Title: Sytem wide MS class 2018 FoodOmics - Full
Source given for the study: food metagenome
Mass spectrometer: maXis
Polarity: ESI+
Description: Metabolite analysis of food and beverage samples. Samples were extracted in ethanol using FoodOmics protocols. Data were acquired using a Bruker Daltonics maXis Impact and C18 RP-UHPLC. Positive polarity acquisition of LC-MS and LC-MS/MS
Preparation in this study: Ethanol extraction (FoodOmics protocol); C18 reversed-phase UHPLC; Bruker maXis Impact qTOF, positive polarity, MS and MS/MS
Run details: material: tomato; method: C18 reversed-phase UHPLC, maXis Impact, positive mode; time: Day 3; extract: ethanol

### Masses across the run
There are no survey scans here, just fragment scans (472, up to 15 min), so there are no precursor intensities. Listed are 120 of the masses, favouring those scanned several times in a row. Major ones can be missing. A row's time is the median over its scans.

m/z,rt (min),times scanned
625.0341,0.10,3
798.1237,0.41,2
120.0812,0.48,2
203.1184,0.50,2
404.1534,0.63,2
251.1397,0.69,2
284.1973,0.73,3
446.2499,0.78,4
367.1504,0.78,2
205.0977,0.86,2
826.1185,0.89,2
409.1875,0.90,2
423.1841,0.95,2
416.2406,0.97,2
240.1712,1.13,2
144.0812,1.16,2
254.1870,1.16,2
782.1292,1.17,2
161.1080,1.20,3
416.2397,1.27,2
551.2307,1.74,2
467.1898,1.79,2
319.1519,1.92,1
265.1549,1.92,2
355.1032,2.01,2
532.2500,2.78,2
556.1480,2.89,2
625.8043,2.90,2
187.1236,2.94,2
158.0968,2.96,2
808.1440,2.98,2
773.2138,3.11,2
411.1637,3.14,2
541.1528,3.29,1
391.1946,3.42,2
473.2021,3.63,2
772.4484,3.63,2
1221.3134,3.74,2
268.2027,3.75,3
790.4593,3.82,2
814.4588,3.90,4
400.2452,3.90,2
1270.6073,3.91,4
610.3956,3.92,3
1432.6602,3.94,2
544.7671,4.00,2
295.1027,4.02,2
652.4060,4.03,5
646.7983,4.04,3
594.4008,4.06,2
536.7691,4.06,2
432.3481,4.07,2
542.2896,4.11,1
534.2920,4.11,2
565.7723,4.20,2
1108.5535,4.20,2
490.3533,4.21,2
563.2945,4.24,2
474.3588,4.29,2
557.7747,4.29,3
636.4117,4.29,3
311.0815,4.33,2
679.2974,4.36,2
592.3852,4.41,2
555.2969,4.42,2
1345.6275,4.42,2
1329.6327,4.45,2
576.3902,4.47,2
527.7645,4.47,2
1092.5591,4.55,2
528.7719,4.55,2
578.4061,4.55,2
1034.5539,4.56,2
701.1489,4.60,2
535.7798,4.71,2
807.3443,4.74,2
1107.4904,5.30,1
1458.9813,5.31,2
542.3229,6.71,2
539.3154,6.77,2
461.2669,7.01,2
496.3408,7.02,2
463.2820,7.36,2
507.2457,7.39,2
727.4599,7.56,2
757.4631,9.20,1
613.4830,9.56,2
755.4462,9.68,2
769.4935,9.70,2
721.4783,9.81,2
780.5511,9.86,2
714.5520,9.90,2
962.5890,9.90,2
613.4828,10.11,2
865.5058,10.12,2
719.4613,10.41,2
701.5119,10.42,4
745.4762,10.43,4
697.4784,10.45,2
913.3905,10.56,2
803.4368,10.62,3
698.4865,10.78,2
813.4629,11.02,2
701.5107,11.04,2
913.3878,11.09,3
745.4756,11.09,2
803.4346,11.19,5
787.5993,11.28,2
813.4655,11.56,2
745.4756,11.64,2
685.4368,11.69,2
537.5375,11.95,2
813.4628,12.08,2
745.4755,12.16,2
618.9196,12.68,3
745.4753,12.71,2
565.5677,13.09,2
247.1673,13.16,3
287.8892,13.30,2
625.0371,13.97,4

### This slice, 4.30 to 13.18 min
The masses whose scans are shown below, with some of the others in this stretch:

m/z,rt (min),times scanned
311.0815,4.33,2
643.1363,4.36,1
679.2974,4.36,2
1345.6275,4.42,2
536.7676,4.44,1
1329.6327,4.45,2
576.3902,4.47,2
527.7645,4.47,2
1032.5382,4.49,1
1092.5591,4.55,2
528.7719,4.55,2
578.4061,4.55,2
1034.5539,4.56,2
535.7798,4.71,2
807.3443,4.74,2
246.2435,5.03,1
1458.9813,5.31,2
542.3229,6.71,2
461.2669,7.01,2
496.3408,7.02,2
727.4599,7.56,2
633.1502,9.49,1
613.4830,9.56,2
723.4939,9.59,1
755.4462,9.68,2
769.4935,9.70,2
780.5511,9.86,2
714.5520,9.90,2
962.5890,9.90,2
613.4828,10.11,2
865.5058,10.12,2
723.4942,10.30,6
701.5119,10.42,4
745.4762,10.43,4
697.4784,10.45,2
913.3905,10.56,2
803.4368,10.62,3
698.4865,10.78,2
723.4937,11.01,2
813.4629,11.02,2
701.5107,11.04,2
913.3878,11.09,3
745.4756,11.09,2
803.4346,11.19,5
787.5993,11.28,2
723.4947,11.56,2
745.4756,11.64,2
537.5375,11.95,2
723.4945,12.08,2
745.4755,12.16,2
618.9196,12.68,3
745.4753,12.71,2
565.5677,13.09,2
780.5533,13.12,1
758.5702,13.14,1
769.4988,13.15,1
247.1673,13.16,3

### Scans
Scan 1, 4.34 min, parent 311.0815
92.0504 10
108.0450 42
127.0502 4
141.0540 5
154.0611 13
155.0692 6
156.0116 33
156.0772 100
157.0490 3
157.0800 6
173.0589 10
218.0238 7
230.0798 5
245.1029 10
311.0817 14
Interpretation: Likely Sulfadimethoxine, COc1cc(NS(=O)(=O)c2ccc(N)cc2)nc(OC)n1 (C12H14N4O4S, [M+H]+). Likely class: Benzene and substituted derivatives.
Candidates for C12H14N4O4S [M+H]+, with the chance of each:
  Sulfadimethoxine, COc1cc(NS(=O)(=O)c2ccc(N)cc2)nc(OC)n1: 0.79
  sulphamoprine, COc1cc(OC)nc(NS(=O)(=O)c2ccc(N)cc2)n1: 0.09
  Sulfadoxine, COc1ncnc(NS(=O)(=O)c2ccc(N)cc2)c1OC: 0.05
  not listed: 0.07
Fragment ions:
  m/z 92.0504 C6H6N+ (piece *c1ccc(N)cc1)
  m/z 108.0450 C6H6NO+
  m/z 154.0611 C6H8N3O2+ (piece *Nc1cc(OC)nc(OC)n1)
  m/z 156.0116 C6H6NO2S+ (piece *S(=O)(=O)c1ccc(N)cc1)
  m/z 156.0772 C6H10N3O2+ (piece *Nc1cc(OC)nc(OC)n1)
  m/z 218.0238 C6H8N3O4S+ (piece *S(=O)(=O)Nc1cc(OC)nc(OC)n1)
  m/z 311.0817 C12H15N4O4S+ (precursor)

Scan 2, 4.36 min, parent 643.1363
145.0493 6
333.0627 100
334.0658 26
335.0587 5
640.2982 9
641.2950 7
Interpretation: Elutes with scan 1, and together they fit one molecule, C12H14N4O4S, as [M+H]+ there and [2M+Na]+ here. That would make the ion C24H28N8NaO8S2+.

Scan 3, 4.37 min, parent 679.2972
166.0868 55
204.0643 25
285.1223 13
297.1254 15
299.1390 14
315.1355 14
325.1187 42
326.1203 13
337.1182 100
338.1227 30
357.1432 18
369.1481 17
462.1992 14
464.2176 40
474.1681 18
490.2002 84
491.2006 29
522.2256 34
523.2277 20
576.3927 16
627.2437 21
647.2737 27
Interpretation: Tentatively Hv-NCC-1, COC(=O)C1C(=O)c2c([nH]c(Cc3[nH]c(C=O)c(C)c3CCO)c2C)C1c1[nH]c(CC2NC(=O)C(C(O)CO)=C2C)c(C)c1CCC(=O)O (C35H42N4O10, [M+H]+). Likely class: Tetrapyrroles and derivatives.
Candidates for C35H42N4O10 [M+H]+, with the chance of each:
  Hv-NCC-1, COC(=O)C1C(=O)c2c([nH]c(Cc3[nH]c(C=O)c(C)c3CCO)c2C)C1c1[nH]c(CC2NC(=O)C(C(O)CO)=C2C)c(C)c1CCC(=O)O: 0.68
  not listed: 0.32
Fragment ions:
  m/z 166.0868 C9H12NO2+
  m/z 285.1223 C13H19NO6+•
  m/z 297.1254 C17H17N2O3+
  m/z 299.1390 C17H19N2O3+
  m/z 315.1355 C17H19N2O4+
  m/z 325.1187 C18H17N2O4+
  m/z 337.1182 C19H17N2O4+
  m/z 357.1432 C16H23NO8+•
  m/z 462.1992 C23H30N2O8+•
  m/z 464.2176 C26H30N3O5+
  m/z 474.1681 C26H24N3O6+
  m/z 522.2256 C28H32N3O7+ loss of C7H11NO3
  m/z 647.2737 C34H39N4O9+ loss of CH4O

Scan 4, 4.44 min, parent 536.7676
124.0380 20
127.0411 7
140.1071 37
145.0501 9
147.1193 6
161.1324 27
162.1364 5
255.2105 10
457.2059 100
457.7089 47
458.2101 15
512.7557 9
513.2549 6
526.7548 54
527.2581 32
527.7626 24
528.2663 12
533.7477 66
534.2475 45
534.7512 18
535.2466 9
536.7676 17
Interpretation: Small ions: 161.1324 C12H17+, 145.0501 C6H9O4+, 140.1071 C8H14NO+. No formula scored well. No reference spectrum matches.

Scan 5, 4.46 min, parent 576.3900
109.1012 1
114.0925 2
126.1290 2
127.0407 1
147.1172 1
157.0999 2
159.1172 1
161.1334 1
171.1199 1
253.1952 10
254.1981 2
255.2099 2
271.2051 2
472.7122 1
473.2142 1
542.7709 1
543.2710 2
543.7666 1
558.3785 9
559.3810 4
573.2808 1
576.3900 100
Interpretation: Ion formula probably C33H54NO7+. This scan alone may not settle the call.
Candidates, with the chance of each:
  3beta-{O-glucopyranosyloxy}-22alphaN-spirosol-5-ene, CC1CCC2(NC1)OC1CC3C4CC=C5CC(OC6OC(CO)C(O)C(O)C6O)CCC5(C)C4CCC3(C)C1C2C as [M+H]+: 0.19
  CC1CCC2(OC1)OC1CC3C4CC=C5CC(OC6OC(CO)C(O)C(O)C6N)CCC5(C)C4CCC3(C)C1C2C as [M+H]+: 0.06
  CC1CCC2(OC1)OC1CC3C4CC=C5CC(OC6OC7COC(C7O)C6O)CCC5(C)C4CCC3(C)C1C2C as [M+NH4]+: 0.04
  not listed: 0.71
Fragment ions:
  m/z 109.1012 C8H13+
  m/z 114.0925 C6H12NO+
  m/z 126.1290 C8H16N+
  m/z 147.1172 C11H15+
  m/z 159.1172 C12H15+
  m/z 161.1334 C12H17+
  m/z 253.1952 C19H25+
  m/z 558.3785 C33H52NO6+ loss of H2O
  m/z 576.3900 C33H54NO7+ (precursor)

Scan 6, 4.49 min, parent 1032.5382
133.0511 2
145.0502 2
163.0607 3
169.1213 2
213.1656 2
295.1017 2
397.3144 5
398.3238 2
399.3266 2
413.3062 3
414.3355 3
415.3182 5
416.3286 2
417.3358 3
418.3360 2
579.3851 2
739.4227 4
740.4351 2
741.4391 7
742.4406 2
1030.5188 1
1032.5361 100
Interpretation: Ion formula probably C50H82NO21+. This scan alone may not settle the call.

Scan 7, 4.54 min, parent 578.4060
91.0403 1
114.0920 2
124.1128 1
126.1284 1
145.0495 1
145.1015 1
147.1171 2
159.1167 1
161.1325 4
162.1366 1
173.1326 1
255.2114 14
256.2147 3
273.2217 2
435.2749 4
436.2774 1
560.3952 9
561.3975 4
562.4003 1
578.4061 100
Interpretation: Likely CC1CCC2(NC1)OC1CC3C4CCC5CC(OC6OC(CO)C(O)C(O)C6O)CCC5(C)C4CCC3(C)C1C2C or a close isomer (C33H55NO7, [M+H]+). Likely class: Steroids and steroid derivatives.
Fragment ions:
  m/z 114.0920 C6H12NO+
  m/z 124.1128 C8H14N+
  m/z 126.1284 C8H16N+
  m/z 145.0495 C6H9O4+
  m/z 145.1015 C11H13+
  m/z 147.1171 C11H15+
  m/z 159.1167 C12H15+
  m/z 161.1325 C12H17+
  m/z 173.1326 C13H17+
  m/z 255.2114 C19H27+
  m/z 273.2217 C19H29O+
  m/z 435.2749 C25H39O6+ loss of C8H17NO
  m/z 560.3952 C33H54NO6+ loss of H2O
  m/z 578.4061 C33H56NO7+ (precursor)

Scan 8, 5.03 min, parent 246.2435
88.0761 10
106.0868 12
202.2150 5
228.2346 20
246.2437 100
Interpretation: Composition C14H32NO2+; not identified further. This scan alone may not settle the call.

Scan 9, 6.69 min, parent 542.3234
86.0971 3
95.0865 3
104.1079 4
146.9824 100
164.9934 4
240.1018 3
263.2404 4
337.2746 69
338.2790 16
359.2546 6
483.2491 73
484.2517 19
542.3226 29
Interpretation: Ion C26H50NNaO7P+, likely [M+Na]+ of C26H50NO7P; structure open. Likely class: Glycerophospholipids.
Fragment ions:
  m/z 104.1079 C5H14NO+
  m/z 146.9824 C2H5NaO4P+
  m/z 164.9934 C2H7NaO5P+
  m/z 337.2746 C21H37O3+
  m/z 483.2491 C23H41NaO7P+ loss of C3H9N
  m/z 542.3226 C26H50NNaO7P+ (precursor)

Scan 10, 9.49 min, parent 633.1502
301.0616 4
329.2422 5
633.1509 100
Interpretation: Likely siloxane background ion. This scan alone may not settle the call.

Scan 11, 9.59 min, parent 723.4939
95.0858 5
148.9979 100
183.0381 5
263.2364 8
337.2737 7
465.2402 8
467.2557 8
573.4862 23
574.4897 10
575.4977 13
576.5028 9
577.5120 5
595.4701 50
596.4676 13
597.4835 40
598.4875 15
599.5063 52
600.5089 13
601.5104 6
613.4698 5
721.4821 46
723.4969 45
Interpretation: Ion formula probably C39H73NaO8P+. This ion alone may not settle the call.
Fragment ions:
  m/z 95.0858 C7H11+
  m/z 148.9979 C2H7NaO4P+
  m/z 263.2364 C16H32NaO+
  m/z 465.2402 C23H39NaO6P+
  m/z 467.2557 C23H41NaO6P+
  m/z 573.4862 C35H66NaO4+ loss of C4H7O4P
  m/z 723.4969 C39H73NaO8P+ (precursor)

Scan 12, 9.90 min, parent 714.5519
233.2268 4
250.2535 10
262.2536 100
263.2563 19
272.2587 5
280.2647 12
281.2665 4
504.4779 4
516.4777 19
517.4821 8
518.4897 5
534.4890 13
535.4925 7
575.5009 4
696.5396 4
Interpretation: A weak lead: HexCer 34:2;O3, C40H75NO9, [M+H]+.
Fragment ions:
  m/z 233.2268 C17H29+
  m/z 250.2535 C17H32N+
  m/z 262.2536 C18H32N+
  m/z 272.2587 C16H34NO2+
  m/z 280.2647 C18H34NO+
  m/z 504.4779 C33H62NO2+
  m/z 516.4777 C34H62NO2+ loss of C6H14O7
  m/z 534.4890 C34H64NO3+ loss of C6H12O6

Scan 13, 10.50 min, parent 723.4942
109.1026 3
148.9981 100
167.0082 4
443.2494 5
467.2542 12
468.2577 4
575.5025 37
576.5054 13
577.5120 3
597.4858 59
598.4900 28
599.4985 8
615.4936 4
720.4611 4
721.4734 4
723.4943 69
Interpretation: [M+Na]+ of C39H73O8P; a weak lead is CCCCCC=CCC=CCCCCCCCC(=O)OCC(COP(=O)(O)OCC)OC(=O)CCCCCCCCCCCCCCC or something close to it. Likely class: Glycerophospholipids.
Fragment ions:
  m/z 148.9981 C2H7NaO4P+
  m/z 467.2542 C23H41NaO6P+
  m/z 575.5025 C35H68NaO4+ loss of C4H5O4P
  m/z 723.4943 C39H73NaO8P+ (precursor)

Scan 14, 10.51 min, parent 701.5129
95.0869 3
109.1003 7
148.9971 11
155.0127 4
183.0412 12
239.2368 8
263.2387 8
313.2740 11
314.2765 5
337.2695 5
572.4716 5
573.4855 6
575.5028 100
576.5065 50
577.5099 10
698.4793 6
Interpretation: [M+H]+ of C39H73O8P; a weak lead is 1-palmitoyl-2-linoleoyl-glycero-3-phosphoethanol, CCCCCC=CCC=CCCCCCCCC(=O)OC(COC(=O)CCCCCCCCCCCCCCC)COP(=O)(O)OCC or something close to it. Likely class: Glycerophospholipids.
Fragment ions:
  m/z 183.0412 C5H12O5P+
  m/z 239.2368 C16H31O+
  m/z 263.2387 C18H31O+
  m/z 313.2740 C19H37O3+
  m/z 575.5028 C37H67O4+ loss of C2H7O4P

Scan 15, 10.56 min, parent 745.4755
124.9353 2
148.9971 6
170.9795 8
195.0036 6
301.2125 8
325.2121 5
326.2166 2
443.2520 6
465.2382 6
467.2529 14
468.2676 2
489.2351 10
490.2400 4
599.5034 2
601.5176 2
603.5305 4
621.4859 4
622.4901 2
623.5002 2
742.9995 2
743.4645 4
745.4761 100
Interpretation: Elutes with scan 14, and together they fit one molecule, C39H73O8P, as [M+H]+ there and [M+2Na-H]+ here. From this scan alone: Ion formula probably C41H71NaO8P+. This scan alone may not settle the call.

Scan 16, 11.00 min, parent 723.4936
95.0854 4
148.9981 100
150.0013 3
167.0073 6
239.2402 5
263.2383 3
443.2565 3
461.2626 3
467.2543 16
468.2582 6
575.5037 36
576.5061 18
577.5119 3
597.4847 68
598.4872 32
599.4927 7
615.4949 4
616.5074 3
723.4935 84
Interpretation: [M+Na]+ of C39H73O8P; a weak lead is CCCCCC=CCC=CCCCCCCCC(=O)OCC(COP(=O)(O)OCC)OC(=O)CCCCCCCCCCCCCCC or something close to it. Likely class: Glycerophospholipids.
Fragment ions:
  m/z 95.0854 C7H11+
  m/z 148.9981 C2H7NaO4P+
  m/z 467.2543 C23H41NaO6P+
  m/z 723.4935 C39H73NaO8P+ (precursor)

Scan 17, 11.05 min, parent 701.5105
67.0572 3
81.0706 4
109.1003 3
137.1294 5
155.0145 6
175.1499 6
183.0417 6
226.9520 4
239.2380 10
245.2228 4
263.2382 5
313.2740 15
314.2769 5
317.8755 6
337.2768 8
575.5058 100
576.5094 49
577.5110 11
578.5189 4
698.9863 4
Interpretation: [M+H]+ of C39H73O8P; a weak lead is CCCCCC=CCC=CCCCCCCCC(=O)OCC(COP(=O)(O)OCC)OC(=O)CCCCCCCCCCCCCCC or something close to it. Likely class: Glycerophospholipids. This ion alone may not settle the call.
Fragment ions:
  m/z 183.0417 C5H12O5P+
  m/z 239.2380 C16H31O+
  m/z 263.2382 C18H31O+
  m/z 313.2740 C19H37O3+
  m/z 575.5058 C37H67O4+ loss of C2H7O4P

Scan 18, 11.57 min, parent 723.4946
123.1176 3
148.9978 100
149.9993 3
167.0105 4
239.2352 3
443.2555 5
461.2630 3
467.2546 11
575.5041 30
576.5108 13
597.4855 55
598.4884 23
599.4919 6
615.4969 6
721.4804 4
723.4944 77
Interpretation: [M+Na]+ of C39H73O8P; a weak lead is CCCCCC=CCC=CCCCCCCCC(=O)OCC(COP(=O)(O)OCC)OC(=O)CCCCCCCCCCCCCCC or something close to it. Likely class: Glycerophospholipids.
Fragment ions:
  m/z 148.9978 C2H7NaO4P+
  m/z 467.2546 C23H41NaO6P+
  m/z 615.4969 C37H68NaO5+ loss of C2H5O3P
  m/z 723.4944 C39H73NaO8P+ (precursor)

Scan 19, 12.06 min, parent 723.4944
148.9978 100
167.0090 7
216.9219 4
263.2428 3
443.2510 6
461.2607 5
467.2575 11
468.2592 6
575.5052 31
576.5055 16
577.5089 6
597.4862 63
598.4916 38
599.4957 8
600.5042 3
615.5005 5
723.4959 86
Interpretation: [M+Na]+ of C39H73O8P; a weak lead is CCCCCC=CCC=CCCCCCCCC(=O)OCC(COP(=O)(O)OCC)OC(=O)CCCCCCCCCCCCCCC or something close to it. Likely class: Glycerophospholipids.
Fragment ions:
  m/z 148.9978 C2H7NaO4P+
  m/z 167.0090 C2H9NaO5P+
  m/z 575.5052 C37H67O4+ loss of C2H6NaO4P
  m/z 615.5005 C39H67O5+
  m/z 723.4959 C39H73NaO8P+ (precursor)

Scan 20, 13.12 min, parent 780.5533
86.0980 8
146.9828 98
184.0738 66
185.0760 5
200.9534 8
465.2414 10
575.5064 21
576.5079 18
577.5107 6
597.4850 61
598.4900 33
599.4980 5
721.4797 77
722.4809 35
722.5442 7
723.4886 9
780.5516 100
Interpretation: Ion C42H80NNaO8P+, likely [M+Na]+ of C42H80NO8P; structure open. Likely class: Glycerophospholipids.
Fragment ions:
  m/z 146.9828 C2H5NaO4P+
  m/z 575.5064 C37H67O4+
  m/z 721.4797 C39H71NaO8P+ loss of C3H9N
  m/z 780.5516 C42H80NNaO8P+ (precursor)

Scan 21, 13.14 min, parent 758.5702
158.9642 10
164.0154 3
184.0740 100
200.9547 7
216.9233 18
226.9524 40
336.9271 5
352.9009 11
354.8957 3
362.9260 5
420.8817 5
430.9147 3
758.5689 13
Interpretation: Elutes with scan 20, and together they fit one molecule, C42H80NO8P, as [M+Na]+ there and [M+H]+ here. Fragments are those of a phosphatidylcholine. Mass fits PC 34:2, C42H80NO8P, as [M+H]+. Sum composition; the individual chains are not resolved.
Fragment ions:
  m/z 184.0740 C5H15NO4P+
  m/z 758.5689 C42H81NO8P+ (precursor)

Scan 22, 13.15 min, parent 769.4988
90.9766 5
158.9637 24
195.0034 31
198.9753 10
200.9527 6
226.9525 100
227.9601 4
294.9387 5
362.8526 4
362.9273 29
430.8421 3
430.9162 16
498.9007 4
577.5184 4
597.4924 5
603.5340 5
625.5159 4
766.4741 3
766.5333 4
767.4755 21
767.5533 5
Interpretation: Ion formula probably C40H75NaO10P+. This scan alone may not settle the call. Some main peaks are unassigned, so the spectrum may be mixed.

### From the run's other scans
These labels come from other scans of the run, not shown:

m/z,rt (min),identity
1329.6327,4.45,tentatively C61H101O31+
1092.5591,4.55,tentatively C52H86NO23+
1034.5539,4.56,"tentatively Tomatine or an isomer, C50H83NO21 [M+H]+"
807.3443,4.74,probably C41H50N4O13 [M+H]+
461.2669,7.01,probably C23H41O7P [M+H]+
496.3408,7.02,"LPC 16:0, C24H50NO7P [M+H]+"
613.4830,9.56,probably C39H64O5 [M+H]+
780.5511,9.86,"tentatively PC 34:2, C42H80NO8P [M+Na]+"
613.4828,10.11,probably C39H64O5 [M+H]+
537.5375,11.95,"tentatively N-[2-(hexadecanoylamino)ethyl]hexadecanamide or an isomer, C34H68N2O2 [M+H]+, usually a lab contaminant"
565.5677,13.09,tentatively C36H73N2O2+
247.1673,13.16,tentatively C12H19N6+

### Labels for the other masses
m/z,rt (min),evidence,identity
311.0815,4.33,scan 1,"likely Sulfadimethoxine, C12H14N4O4S [M+H]+, often an added standard"
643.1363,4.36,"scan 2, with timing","probably [2M+Na]+ of the molecule that gives 311.0815 (likely Sulfadimethoxine), often an added standard"
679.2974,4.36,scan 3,"tentatively Hv-NCC-1, C35H42N4O10 [M+H]+"
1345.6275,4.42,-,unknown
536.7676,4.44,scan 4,unknown
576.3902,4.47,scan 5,tentatively C33H54NO7+
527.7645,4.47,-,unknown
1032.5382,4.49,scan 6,tentatively C50H82NO21+
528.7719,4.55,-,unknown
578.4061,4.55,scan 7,"likely CC1CCC2(NC1)OC1CC3C4CCC5CC(OC6OC(CO)C(O)C(O)C6O)CCC5(C)C4CCC3(C)C1C2C or an isomer, C33H55NO7 [M+H]+"
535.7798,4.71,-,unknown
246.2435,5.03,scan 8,probably C14H32NO2+
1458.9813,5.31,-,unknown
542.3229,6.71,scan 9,probably C26H50NO7P [M+Na]+
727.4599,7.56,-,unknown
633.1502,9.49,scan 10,probably a siloxane background ion
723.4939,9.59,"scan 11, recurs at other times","tentatively C39H73NaO8P+ (perhaps background, or a peak's tail)"
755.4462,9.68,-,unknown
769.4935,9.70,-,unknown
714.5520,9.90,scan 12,"tentatively HexCer 34:2;O3, C40H75NO9 [M+H]+"
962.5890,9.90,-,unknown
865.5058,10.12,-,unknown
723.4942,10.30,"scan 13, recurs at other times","tentatively CCCCCC=CCC=CCCCCCCCC(=O)OCC(COP(=O)(O)OCC)OC(=O)CCCCCCCCCCCCCCC or an isomer, C39H73O8P [M+Na]+ (perhaps background, or a peak's tail)"
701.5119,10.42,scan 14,"tentatively 1-palmitoyl-2-linoleoyl-glycero-3-phosphoethanol or an isomer, C39H73O8P [M+H]+"
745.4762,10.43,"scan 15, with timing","tentatively C41H71NaO8P+, though it may just be [M+2Na-H]+ of the molecule that gives 701.5119 (C39H73O8P)"
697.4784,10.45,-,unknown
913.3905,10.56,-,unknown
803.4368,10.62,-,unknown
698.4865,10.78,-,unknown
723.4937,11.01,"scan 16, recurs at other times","tentatively CCCCCC=CCC=CCCCCCCCC(=O)OCC(COP(=O)(O)OCC)OC(=O)CCCCCCCCCCCCCCC or an isomer, C39H73O8P [M+Na]+ (perhaps background, or a peak's tail)"
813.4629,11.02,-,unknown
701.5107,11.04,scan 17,"tentatively CCCCCC=CCC=CCCCCCCCC(=O)OCC(COP(=O)(O)OCC)OC(=O)CCCCCCCCCCCCCCC or an isomer, C39H73O8P [M+H]+"
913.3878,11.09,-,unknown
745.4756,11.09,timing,probably [M+2Na-H]+ of the molecule that gives 701.5107 (C39H73O8P)
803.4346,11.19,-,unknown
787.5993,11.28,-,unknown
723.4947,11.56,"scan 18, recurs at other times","tentatively CCCCCC=CCC=CCCCCCCCC(=O)OCC(COP(=O)(O)OCC)OC(=O)CCCCCCCCCCCCCCC or an isomer, C39H73O8P [M+Na]+ (perhaps background, or a peak's tail)"
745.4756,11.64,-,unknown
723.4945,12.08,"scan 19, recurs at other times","tentatively CCCCCC=CCC=CCCCCCCCC(=O)OCC(COP(=O)(O)OCC)OC(=O)CCCCCCCCCCCCCCC or an isomer, C39H73O8P [M+Na]+ (perhaps background, or a peak's tail)"
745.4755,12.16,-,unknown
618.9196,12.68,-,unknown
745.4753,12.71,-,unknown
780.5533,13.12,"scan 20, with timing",probably [M+Na]+ of the molecule that gives 758.5702 (PC 34:2)
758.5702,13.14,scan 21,"PC 34:2, C42H80NO8P [M+H]+"
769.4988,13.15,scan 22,tentatively C40H75NaO10P+ (the spectrum may be mixed)

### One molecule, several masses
- At 4.33 min, 2 masses probably come from one molecule, likely Sulfadimethoxine (C12H14N4O4S), often an added standard: 311.0815 [M+H]+ and 643.1363 [2M+Na]+.
- At 11.04 min, 2 masses probably come from one molecule, tentatively CCCCCC=CCC=CCCCCCCCC(=O)OCC(COP(=O)(O)OCC)OC(=O)CCCCCCCCCCCCCCC or an isomer (C39H73O8P): 701.5107 [M+H]+ and 745.4756 [M+2Na-H]+.
- At 13.14 min, 2 masses probably come from one molecule, PC 34:2 (C42H80NO8P): 758.5702 [M+H]+ and 780.5533 [M+Na]+.